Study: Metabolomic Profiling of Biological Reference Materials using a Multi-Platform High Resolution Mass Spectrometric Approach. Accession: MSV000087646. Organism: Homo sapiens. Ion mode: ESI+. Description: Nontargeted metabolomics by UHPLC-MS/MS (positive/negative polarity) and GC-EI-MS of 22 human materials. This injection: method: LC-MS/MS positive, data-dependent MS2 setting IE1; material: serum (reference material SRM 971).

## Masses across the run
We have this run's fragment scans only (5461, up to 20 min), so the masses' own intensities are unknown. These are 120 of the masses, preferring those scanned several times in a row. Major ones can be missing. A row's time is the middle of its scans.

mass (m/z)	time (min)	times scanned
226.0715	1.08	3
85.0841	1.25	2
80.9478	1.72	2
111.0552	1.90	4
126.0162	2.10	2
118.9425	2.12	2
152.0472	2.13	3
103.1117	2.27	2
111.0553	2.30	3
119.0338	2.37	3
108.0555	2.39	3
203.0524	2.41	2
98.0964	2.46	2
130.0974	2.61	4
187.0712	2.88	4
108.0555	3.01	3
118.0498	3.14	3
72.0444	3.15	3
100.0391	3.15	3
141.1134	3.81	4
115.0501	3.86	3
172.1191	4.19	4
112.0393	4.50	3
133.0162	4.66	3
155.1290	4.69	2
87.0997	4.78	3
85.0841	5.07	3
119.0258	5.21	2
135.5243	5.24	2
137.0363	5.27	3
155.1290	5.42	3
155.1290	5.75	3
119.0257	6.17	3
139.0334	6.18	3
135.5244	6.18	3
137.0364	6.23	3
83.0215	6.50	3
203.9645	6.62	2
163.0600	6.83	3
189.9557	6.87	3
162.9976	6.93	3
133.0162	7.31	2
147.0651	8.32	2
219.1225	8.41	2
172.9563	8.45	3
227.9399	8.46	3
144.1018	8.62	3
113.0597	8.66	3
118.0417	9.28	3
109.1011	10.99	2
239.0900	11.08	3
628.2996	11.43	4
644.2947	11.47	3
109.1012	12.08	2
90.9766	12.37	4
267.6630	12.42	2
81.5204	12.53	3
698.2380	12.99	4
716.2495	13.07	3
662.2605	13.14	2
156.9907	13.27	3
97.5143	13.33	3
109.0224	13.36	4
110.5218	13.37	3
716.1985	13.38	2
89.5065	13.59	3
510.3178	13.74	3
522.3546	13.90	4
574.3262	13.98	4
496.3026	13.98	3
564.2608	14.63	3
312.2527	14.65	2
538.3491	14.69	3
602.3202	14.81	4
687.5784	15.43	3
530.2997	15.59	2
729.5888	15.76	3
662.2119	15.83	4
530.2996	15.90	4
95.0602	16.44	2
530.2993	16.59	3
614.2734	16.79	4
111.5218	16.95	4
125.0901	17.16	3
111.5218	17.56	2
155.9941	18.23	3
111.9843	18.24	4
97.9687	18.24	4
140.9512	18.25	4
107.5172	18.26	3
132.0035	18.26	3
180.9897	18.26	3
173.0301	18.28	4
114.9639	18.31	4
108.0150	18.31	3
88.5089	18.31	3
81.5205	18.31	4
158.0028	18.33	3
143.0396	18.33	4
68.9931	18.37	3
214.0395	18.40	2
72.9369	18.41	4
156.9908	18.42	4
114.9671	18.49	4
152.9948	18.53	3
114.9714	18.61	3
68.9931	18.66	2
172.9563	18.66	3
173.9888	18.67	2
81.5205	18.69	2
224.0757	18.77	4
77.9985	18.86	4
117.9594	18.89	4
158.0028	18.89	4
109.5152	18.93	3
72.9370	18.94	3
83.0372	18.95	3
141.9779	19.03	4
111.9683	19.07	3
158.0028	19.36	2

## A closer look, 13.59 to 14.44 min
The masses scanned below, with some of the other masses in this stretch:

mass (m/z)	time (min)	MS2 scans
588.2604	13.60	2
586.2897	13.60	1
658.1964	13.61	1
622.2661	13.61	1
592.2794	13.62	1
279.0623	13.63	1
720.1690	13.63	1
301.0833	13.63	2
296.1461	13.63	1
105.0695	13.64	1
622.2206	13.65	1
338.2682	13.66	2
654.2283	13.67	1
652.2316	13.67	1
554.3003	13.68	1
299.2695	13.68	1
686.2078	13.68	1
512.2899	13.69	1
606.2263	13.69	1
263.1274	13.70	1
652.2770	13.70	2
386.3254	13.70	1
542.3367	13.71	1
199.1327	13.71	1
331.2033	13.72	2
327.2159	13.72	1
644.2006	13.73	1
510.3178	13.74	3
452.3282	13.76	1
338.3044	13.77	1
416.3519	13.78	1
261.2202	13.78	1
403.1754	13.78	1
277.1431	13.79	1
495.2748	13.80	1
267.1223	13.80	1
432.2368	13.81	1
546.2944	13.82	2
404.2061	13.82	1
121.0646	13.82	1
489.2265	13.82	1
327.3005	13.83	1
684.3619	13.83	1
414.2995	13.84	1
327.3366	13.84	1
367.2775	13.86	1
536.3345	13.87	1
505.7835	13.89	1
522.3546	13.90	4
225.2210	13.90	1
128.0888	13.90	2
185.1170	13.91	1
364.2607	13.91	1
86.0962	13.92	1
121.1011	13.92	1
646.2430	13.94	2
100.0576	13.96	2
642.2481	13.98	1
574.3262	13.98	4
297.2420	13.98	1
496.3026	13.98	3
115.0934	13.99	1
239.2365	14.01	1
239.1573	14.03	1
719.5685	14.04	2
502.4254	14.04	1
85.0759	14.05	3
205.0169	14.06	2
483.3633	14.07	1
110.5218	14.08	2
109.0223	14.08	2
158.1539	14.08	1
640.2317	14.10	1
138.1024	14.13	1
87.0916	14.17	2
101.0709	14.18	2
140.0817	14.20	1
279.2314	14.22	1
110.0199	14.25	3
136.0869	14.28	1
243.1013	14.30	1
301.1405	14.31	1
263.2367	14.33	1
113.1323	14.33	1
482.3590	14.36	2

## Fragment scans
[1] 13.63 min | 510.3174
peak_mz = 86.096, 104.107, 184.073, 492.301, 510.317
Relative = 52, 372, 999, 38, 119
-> Tentatively the lipid LPC 16:1;O (C24H48NO8P, [M+H]+). Confidence 0.95.
Peaks: 86.096: C5H12N+ | 104.107: C5H14NO+ | 184.073: C5H15NO4P+ | 510.317: precursor

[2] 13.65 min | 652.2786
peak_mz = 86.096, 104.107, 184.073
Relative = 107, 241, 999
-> Formula only (level 4): C31H35F2N9O5, [M+H]+.
Peaks: 86.096: C5H12N+ | 104.107: C5H14NO+

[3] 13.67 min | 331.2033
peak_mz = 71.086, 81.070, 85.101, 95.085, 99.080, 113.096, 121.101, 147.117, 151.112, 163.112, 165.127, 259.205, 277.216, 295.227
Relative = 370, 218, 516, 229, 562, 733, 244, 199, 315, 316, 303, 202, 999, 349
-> Mass differences fit HCl to 295.227. Low-mass fragments fit 165.127 C11H17O+, 163.112 C11H15O+, 151.112 C10H15O+, 147.117 C11H15+, 121.101 C9H13+, 113.096 C7H13O+, 99.080 C6H11O+, 95.085 C7H11+, 85.101 C6H13+, 81.070 C6H9+, 71.086 C5H11+. Formula candidates: C19H32KO2+, score 0.08. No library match.

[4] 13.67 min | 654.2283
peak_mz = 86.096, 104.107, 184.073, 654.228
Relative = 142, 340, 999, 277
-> Low-mass fragments fit 104.107 C5H14NO+, 86.096 C5H12N+. Often a marker: 104.107 (choline); isomers are possible. No confident formula. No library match.

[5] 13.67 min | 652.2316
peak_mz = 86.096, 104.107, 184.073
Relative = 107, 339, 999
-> Low-mass fragments fit 104.107 C5H14NO+, 86.096 C5H12N+. Often a marker: 104.107 (choline); isomers are possible. No confident formula. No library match.

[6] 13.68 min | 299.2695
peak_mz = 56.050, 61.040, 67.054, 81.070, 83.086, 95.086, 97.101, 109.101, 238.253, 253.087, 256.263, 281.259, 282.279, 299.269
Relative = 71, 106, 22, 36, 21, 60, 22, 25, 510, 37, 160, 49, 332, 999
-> The ion is C17H35N2O2+. Confidence 0.98.
Peaks: 56.050: C3H6N+ | 67.054: C5H7+ | 81.070: C6H9+ | 83.086: C6H11+ | 95.086: C7H11+ | 97.101: C7H13+ | 109.101: C8H13+ | 238.253: C16H32N+ loss of CH3NO2 | 256.263: C16H34NO+ loss of HNCO | 281.259: C17H33N2O+ loss of H2O | 299.269: precursor

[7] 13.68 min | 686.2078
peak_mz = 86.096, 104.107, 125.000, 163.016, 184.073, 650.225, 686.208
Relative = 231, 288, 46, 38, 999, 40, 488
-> Low-mass fragments fit 104.107 C5H14NO+, 86.096 C5H12N+. Often a marker: 104.107 (choline); isomers are possible. No confident formula. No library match.

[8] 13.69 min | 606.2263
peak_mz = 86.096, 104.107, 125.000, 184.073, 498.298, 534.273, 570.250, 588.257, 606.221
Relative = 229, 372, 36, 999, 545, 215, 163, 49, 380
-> Mass differences fit HCl to 570.250. Low-mass fragments fit 104.107 C5H14NO+, 86.096 C5H12N+. Often a marker: 104.107 (choline); isomers are possible. No confident formula. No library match.

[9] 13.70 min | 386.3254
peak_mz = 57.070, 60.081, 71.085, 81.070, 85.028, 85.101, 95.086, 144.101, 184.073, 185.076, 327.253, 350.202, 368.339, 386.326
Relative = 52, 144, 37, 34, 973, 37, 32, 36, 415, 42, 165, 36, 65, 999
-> Level 3: CAR 15:0 | C22H43NO4 | [M+H]+.
Peaks: 57.070: C4H9+ | 60.081: C3H10N+ | 85.028: C4H5O2+ | 327.253: C19H35O4+ loss of C3H9N | 386.326: precursor

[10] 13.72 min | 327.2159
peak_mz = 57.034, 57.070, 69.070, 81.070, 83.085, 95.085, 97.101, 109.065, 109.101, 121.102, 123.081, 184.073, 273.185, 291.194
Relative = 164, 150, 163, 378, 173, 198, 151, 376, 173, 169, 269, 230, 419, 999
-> The ion is C18H31O5+. Confidence 1.00.
Peaks: 57.034: C3H5O+ | 57.070: C4H9+ | 69.070: C5H9+ | 81.070: C6H9+ | 83.085: C6H11+ | 95.085: C7H11+ | 97.101: C7H13+ | 109.065: C7H9O+ | 109.101: C8H13+ | 121.102: C9H13+ | 123.081: C8H11O+ | 273.185: C18H25O2+ loss of 3 H2O | 291.194: C18H27O3+ loss of 2 H2O

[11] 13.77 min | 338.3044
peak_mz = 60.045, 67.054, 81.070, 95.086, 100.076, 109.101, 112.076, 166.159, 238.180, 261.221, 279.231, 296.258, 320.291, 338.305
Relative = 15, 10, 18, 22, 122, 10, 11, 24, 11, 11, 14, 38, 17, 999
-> Tentative composition C21H40NO2+. Confidence 0.78.
Peaks: 60.045: C2H6NO+ | 67.054: C5H7+ | 81.070: C6H9+ | 95.086: C7H11+ | 100.076: C5H10NO+ | 109.101: C8H13+ | 112.076: C6H10NO+ | 166.159: C11H20N+ | 238.180: C14H24NO2+ | 261.221: C18H29O+ | 279.231: C18H31O2+ loss of C3H9N | 296.258: C18H34NO2+ loss of C3H6 | 338.305: precursor

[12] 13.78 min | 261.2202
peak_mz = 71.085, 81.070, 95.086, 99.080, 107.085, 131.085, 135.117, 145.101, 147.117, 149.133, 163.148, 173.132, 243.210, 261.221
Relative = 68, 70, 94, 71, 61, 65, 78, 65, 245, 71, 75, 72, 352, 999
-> The ion is C18H29O+. Confidence 1.00. Likely class: Fatty Acyls.
Peaks: 71.085: C5H11+ | 81.070: C6H9+ | 95.086: C7H11+ | 99.080: C6H11O+ | 107.085: C8H11+ | 131.085: C10H11+ | 135.117: C10H15+ | 145.101: C11H13+ | 147.117: C11H15+ | 149.133: C11H17+ | 163.148: C12H19+ loss of C6H10O | 173.132: C13H17+ loss of C5H12O | 243.210: C18H27+ loss of H2O | 261.221: precursor

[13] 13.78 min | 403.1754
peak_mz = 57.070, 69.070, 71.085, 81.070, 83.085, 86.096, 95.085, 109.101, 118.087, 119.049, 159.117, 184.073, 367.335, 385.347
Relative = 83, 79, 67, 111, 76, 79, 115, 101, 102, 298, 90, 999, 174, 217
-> Low-mass fragments fit 159.117 C12H15+, 118.087 C5H12NO2+, 109.101 C8H13+, 95.085 C7H11+, 86.096 C5H12N+, 83.085 C6H11+, 81.070 C6H9+, 71.085 C5H11+, 69.070 C5H9+, 57.070 C4H9+. No confident formula. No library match.

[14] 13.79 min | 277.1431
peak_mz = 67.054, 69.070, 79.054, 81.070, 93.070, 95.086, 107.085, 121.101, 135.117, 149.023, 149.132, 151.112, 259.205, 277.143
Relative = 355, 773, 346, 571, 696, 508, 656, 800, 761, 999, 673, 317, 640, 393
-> The ion is C16H21O4+. Confidence 0.98.
Peaks: 67.054: C5H7+ | 69.070: C5H9+ | 79.054: C6H7+ | 81.070: C6H9+ | 93.070: C7H9+ | 95.086: C7H11+ | 107.085: C8H11+ | 121.101: C9H13+ | 135.117: C10H15+ | 149.023: C8H5O3+ | 149.132: C11H17+ | 151.112: C10H15O+ | 277.143: precursor

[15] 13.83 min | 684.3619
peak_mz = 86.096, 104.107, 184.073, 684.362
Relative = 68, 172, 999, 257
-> Low-mass fragments fit 104.107 C5H14NO+, 86.096 C5H12N+. Often a marker: 104.107 (choline); isomers are possible. Formula candidates: C38H51N3NaO7+, score 0.13. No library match.

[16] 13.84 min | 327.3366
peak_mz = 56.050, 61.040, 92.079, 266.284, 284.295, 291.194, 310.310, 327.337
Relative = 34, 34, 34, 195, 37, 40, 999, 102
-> Likely formula C20H42N2O ([M+H]+, ion C20H43N2O+). Confidence 0.94. Likely class: Fatty Acyls.
Peaks: 266.284: C18H36N+ loss of C2H7NO | 310.310: C20H40NO+ loss of NH3 | 327.337: precursor
Ranked candidates for C20H42N2O [M+H]+: palmitoylputrescine, CCCCCCCCCCCCCCCC(=O)NCCCCN: 0.12 | something else: 0.88

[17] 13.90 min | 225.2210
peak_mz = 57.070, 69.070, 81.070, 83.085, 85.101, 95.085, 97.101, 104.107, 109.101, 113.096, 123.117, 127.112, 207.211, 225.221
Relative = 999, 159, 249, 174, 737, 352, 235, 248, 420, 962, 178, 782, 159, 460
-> The ion is C15H29O+. Confidence 0.99.
Peaks: 57.070: C4H9+ | 69.070: C5H9+ | 81.070: C6H9+ | 83.085: C6H11+ | 85.101: C6H13+ | 95.085: C7H11+ | 97.101: C7H13+ | 109.101: C8H13+ | 113.096: C7H13O+ | 123.117: C9H15+ | 127.112: C8H15O+ loss of C7H14 | 207.211: C15H27+ loss of H2O | 225.221: precursor

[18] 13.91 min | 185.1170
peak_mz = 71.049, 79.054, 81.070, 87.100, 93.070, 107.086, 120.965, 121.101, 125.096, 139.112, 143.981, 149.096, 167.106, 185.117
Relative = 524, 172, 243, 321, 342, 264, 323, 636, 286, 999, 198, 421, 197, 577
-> The ion is C10H17O3+. Confidence 1.00.
Peaks: 71.049: C4H7O+ | 79.054: C6H7+ | 81.070: C6H9+ | 93.070: C7H9+ loss of C3H8O3 | 107.086: C8H11+ loss of C2H6O3 | 121.101: C9H13+ loss of CH2O2 + H2O | 125.096: C8H13O+ loss of C2H4O2 | 139.112: C9H15O+ loss of CH2O2 | 149.096: C10H13O+ loss of 2 H2O | 167.106: C10H15O2+ loss of H2O | 185.117: precursor

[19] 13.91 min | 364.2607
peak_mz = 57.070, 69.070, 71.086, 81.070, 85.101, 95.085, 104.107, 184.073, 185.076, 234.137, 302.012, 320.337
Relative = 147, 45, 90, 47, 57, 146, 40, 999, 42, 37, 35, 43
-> Tentative composition C18H39NO4P+. Possibly formed in the source. Confidence 0.56.
Peaks: 57.070: C4H9+ | 69.070: C5H9+ | 71.086: C5H11+ | 81.070: C6H9+ | 85.101: C6H13+ | 95.085: C7H11+ | 184.073: C5H15NO4P+

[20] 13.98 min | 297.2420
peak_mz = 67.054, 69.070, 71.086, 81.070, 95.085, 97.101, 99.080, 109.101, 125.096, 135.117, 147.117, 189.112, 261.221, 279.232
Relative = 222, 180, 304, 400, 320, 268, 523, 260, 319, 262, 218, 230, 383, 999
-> The ion is C18H33O3+. Confidence 1.00.
Peaks: 67.054: C5H7+ | 69.070: C5H9+ | 71.086: C5H11+ | 81.070: C6H9+ | 95.085: C7H11+ | 97.101: C7H13+ | 99.080: C6H11O+ | 109.101: C8H13+ | 125.096: C8H13O+ | 135.117: C10H15+ | 147.117: C11H15+ | 261.221: C18H29O+ loss of 2 H2O | 279.232: C18H31O2+ loss of H2O

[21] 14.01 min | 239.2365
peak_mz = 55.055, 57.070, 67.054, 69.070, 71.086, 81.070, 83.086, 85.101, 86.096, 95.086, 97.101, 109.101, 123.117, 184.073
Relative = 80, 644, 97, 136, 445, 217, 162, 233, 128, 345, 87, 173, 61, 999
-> Low-mass fragments fit 123.117 C9H15+, 109.101 C8H13+, 97.101 C7H13+, 95.086 C7H11+, 85.101 C6H13+, 83.086 C6H11+, 81.070 C6H9+, 71.086 C5H11+, 69.070 C5H9+, 67.054 C5H7+, 57.070 C4H9+, 55.055 C4H7+. No confident formula. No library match.

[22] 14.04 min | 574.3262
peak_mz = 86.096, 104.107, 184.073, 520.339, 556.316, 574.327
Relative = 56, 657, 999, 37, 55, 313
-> The ion is C26H54ClNO8P+. Confidence 0.90. Likely class: Glycerophospholipids.
Peaks: 86.096: C5H12N+ | 104.107: C5H14NO+ | 556.316: C26H52ClNO7P+ loss of H2O | 574.327: precursor
Ranked candidates for C26H54ClNO8P [M]+: CCCCCCCCC(O)C(Cl)CCCCCCCC(=O)OC(CO)CO[P+]([O-])(O)OCC[N+](C)(C)C: 0.14 | something else: 0.86

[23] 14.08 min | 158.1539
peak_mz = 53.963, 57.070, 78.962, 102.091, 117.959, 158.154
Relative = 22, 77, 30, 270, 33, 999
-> Likely formula C9H19NO ([M+H]+, ion C9H20NO+). Confidence 0.92.
Peaks: 57.070: C4H9+ | 102.091: C5H12NO+ loss of C4H8 | 158.154: precursor

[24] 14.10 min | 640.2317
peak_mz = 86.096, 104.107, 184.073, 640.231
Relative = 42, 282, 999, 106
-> Low-mass fragments fit 104.107 C5H14NO+. Often a marker: 104.107 (choline); isomers are possible. Formula candidates: C24H44NNaO15P+, score 0.15. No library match.

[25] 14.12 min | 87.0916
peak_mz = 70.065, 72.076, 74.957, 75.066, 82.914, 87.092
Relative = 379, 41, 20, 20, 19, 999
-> Likely formula C4H10N2 ([M+H]+, ion C4H11N2+). Confidence 0.96.
Peaks: 70.065: C4H8N+ loss of NH3 | 87.092: precursor
Ranked candidates for C4H10N2 [M+H]+: Piperazine, C1CNCCN1: 0.38 | 1-Aminopyrrolidine, NN1CCCC1: 0.06 | 3-iminobutan-2-amine, CC(=N)C(C)N: 0.04 | butanimidamide, CCCC(=N)N: 0.04 | Diazinane, C1CCNNC1: 0.03 | something else: 0.45

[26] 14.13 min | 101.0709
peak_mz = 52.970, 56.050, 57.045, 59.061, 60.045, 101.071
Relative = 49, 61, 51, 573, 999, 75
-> The ion is C4H9N2O+. Confidence 1.00.
Peaks: 56.050: C3H6N+ loss of CH3NO | 57.045: C2H5N2+ loss of C2H4O | 59.061: C2H7N2+ loss of C2H2O | 60.045: C2H6NO+ loss of C2H3N | 101.071: precursor

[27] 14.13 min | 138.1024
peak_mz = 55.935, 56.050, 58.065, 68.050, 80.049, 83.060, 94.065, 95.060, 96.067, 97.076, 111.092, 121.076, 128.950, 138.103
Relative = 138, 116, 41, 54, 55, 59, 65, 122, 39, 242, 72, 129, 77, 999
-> The ion is C7H12N3+. Confidence 0.99.
Peaks: 56.050: C3H6N+ loss of C4H6N2 | 58.065: C3H8N+ loss of C4H4N2 | 68.050: C4H6N+ loss of C3H6N2 | 80.049: C5H6N+ loss of C2H6N2 | 83.060: C4H7N2+ loss of C3H5N | 94.065: C6H8N+ loss of CH4N2 | 95.060: C5H7N2+ loss of C2H5N | 97.076: C5H9N2+ loss of C2H3N | 111.092: C6H11N2+ loss of HCN | 121.076: C7H9N2+ loss of NH3 | 138.103: precursor

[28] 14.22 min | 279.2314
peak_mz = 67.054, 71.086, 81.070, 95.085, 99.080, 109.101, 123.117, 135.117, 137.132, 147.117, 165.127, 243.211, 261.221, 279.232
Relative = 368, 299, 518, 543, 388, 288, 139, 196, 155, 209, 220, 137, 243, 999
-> The ion is C18H31O2+. Confidence 1.00. Likely class: Fatty Acyls.
Peaks: 67.054: C5H7+ | 71.086: C5H11+ | 81.070: C6H9+ | 95.085: C7H11+ | 99.080: C6H11O+ | 109.101: C8H13+ | 123.117: C9H15+ | 135.117: C10H15+ | 137.132: C10H17+ | 147.117: C11H15+ | 165.127: C11H17O+ | 243.211: C18H27+ loss of 2 H2O | 261.221: C18H29O+ loss of H2O | 279.232: precursor

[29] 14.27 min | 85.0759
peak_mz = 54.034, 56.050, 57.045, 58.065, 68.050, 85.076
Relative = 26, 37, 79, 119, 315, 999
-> The ion is C4H9N2+. Confidence 1.00.
Peaks: 54.034: C3H4N+ loss of CH5N | 56.050: C3H6N+ loss of CH3N | 57.045: C2H5N2+ loss of C2H4 | 58.065: C3H8N+ loss of HCN | 68.050: C4H6N+ loss of NH3 | 85.076: precursor
Ranked candidates for C4H8N2 [M+H]+: 4-aminobutanenitrile, N#CCCCN: 0.22 | 3,4-dihydro-2H-pyrrol-5-amine, NC1=NCCC1: 0.04 | something else: 0.74

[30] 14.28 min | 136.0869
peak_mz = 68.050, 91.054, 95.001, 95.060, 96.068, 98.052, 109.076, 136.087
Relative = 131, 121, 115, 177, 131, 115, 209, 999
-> The ion is C7H10N3+. Confidence 1.00.
Peaks: 68.050: C4H6N+ loss of C3H4N2 | 95.060: C5H7N2+ loss of C2H3N | 109.076: C6H9N2+ loss of HCN | 136.087: precursor

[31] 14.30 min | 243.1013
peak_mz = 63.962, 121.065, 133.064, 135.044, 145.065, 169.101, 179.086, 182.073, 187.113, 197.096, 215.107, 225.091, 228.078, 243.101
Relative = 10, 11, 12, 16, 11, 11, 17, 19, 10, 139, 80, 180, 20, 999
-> Likely formula C15H14O3 ([M+H]+, ion C15H15O3+). Confidence 0.92.
Peaks: 121.065: C8H9O+ | 133.064: C9H9O+ | 135.044: C8H7O2+ | 145.065: C10H9O+ loss of C5H6O2 | 169.101: C13H13+ loss of C2H2O3 | 179.086: C14H11+ loss of CH2O2 + H2O | 182.073: C13H10O+• | 187.113: C13H15O+ loss of C2O2 | 197.096: C14H13O+ loss of CH2O2 | 215.107: C14H15O2+ loss of CO | 225.091: C15H13O2+ loss of H2O | 228.078: C14H12O3+• | 243.101: precursor

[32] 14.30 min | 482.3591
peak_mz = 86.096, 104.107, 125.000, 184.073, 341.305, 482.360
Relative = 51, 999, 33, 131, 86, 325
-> [M+H]+ of LPC O-16:0, C24H52NO6P; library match, given at the level the spectrum supports. The spectrum gives chain length, not branching or attachment site. Belongs to ether lysophosphatidylcholine.
Peaks: 86.096: C5H12N+ | 104.107: C5H14NO+ | 125.000: C2H6O4P+ | 184.073: C5H15NO4P+ | 482.360: precursor

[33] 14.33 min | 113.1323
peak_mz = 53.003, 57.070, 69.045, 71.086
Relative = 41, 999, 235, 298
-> The ion is C8H17+. Confidence 0.98.
Peaks: 57.070: C4H9+ loss of C4H8 | 71.086: C5H11+ loss of C3H6

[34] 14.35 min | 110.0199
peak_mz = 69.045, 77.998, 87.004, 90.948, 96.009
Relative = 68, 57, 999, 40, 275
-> Reads as inorganic or metal-containing ion. Confidence 0.92.

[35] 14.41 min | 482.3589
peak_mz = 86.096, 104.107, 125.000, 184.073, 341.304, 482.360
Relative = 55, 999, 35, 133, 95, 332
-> Likely the lipid LPC O-16:0 (C24H52NO6P, [M+H]+). Confidence 0.84.
Peaks: 86.096: C5H12N+ | 104.107: C5H14NO+ | 184.073: C5H15NO4P+ | 341.304: C21H41O3+ | 482.360: precursor

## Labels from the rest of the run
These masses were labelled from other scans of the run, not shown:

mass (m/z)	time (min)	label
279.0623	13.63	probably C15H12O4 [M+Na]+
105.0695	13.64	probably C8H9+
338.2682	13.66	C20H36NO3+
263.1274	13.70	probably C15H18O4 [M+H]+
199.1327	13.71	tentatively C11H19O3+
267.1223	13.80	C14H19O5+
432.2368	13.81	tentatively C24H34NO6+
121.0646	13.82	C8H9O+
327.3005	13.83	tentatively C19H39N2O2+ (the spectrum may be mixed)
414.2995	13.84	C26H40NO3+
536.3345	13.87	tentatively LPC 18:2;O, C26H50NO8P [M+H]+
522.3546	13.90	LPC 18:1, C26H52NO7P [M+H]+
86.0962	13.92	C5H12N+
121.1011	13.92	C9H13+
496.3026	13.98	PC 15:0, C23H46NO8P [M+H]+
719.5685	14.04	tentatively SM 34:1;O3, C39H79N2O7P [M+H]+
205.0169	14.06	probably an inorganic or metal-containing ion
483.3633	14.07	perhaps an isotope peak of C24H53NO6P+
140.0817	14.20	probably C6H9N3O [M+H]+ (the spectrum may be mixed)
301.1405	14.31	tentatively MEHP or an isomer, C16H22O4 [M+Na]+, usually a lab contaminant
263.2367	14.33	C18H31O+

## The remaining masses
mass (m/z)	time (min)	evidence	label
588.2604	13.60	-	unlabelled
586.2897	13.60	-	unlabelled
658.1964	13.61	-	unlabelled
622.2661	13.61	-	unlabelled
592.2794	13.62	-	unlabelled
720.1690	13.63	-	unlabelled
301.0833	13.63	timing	probably [M+K]+ of the molecule that gives 263.1274 (C15H18O4)
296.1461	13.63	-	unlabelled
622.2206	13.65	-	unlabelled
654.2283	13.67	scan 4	unlabelled
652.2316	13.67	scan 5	unlabelled
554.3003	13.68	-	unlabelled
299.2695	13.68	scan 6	C17H35N2O2+
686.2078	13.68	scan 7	unlabelled
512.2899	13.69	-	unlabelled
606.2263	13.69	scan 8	unlabelled
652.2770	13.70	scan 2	probably C31H35F2N9O5 [M+H]+
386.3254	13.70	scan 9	CAR 15:0, C22H43NO4 [M+H]+
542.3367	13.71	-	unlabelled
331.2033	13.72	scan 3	unlabelled
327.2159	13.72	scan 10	C18H31O5+
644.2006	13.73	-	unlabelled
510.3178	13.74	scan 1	tentatively LPC 16:1;O, C24H48NO8P [M+H]+
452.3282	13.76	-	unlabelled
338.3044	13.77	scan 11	tentatively C21H40NO2+
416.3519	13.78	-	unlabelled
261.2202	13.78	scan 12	C18H29O+
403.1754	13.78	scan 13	unlabelled
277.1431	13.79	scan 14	C16H21O4+
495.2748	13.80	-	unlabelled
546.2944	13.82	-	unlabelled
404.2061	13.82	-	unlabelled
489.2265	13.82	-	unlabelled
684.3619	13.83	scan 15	unlabelled
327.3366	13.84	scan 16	probably C20H42N2O [M+H]+
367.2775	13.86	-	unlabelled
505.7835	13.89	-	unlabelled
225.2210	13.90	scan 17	C15H29O+
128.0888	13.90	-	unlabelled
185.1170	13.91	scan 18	C10H17O3+
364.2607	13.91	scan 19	tentatively C18H39NO4P+
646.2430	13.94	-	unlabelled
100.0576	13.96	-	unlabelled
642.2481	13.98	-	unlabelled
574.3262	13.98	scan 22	C26H54ClNO8P+
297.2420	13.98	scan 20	C18H33O3+
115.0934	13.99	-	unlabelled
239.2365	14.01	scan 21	unlabelled
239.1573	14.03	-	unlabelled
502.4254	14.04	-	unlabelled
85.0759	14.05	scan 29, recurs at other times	C4H9N2+ (perhaps background, or a peak's tail)
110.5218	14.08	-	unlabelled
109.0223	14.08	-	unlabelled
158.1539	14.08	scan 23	probably C9H19NO [M+H]+
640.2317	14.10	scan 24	unlabelled
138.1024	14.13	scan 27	C7H12N3+
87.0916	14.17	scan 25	probably C4H10N2 [M+H]+
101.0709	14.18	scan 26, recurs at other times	C4H9N2O+ (perhaps background, or a peak's tail)
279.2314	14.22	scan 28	C18H31O2+
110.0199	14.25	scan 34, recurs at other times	probably an inorganic or metal-containing ion (perhaps background, or a peak's tail)
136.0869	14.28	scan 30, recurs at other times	C7H10N3+ (perhaps background, or a peak's tail)
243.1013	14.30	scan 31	probably C15H14O3 [M+H]+
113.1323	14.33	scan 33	C8H17+
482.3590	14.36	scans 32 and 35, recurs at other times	putatively LPC O-16:0, C24H52NO6P [M+H]+ (perhaps background, or a peak's tail)

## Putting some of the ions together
- At 13.70 min, 2 masses probably come from one molecule, C15H18O4: 263.1274 [M+H]+ and 301.0833 [M+K]+.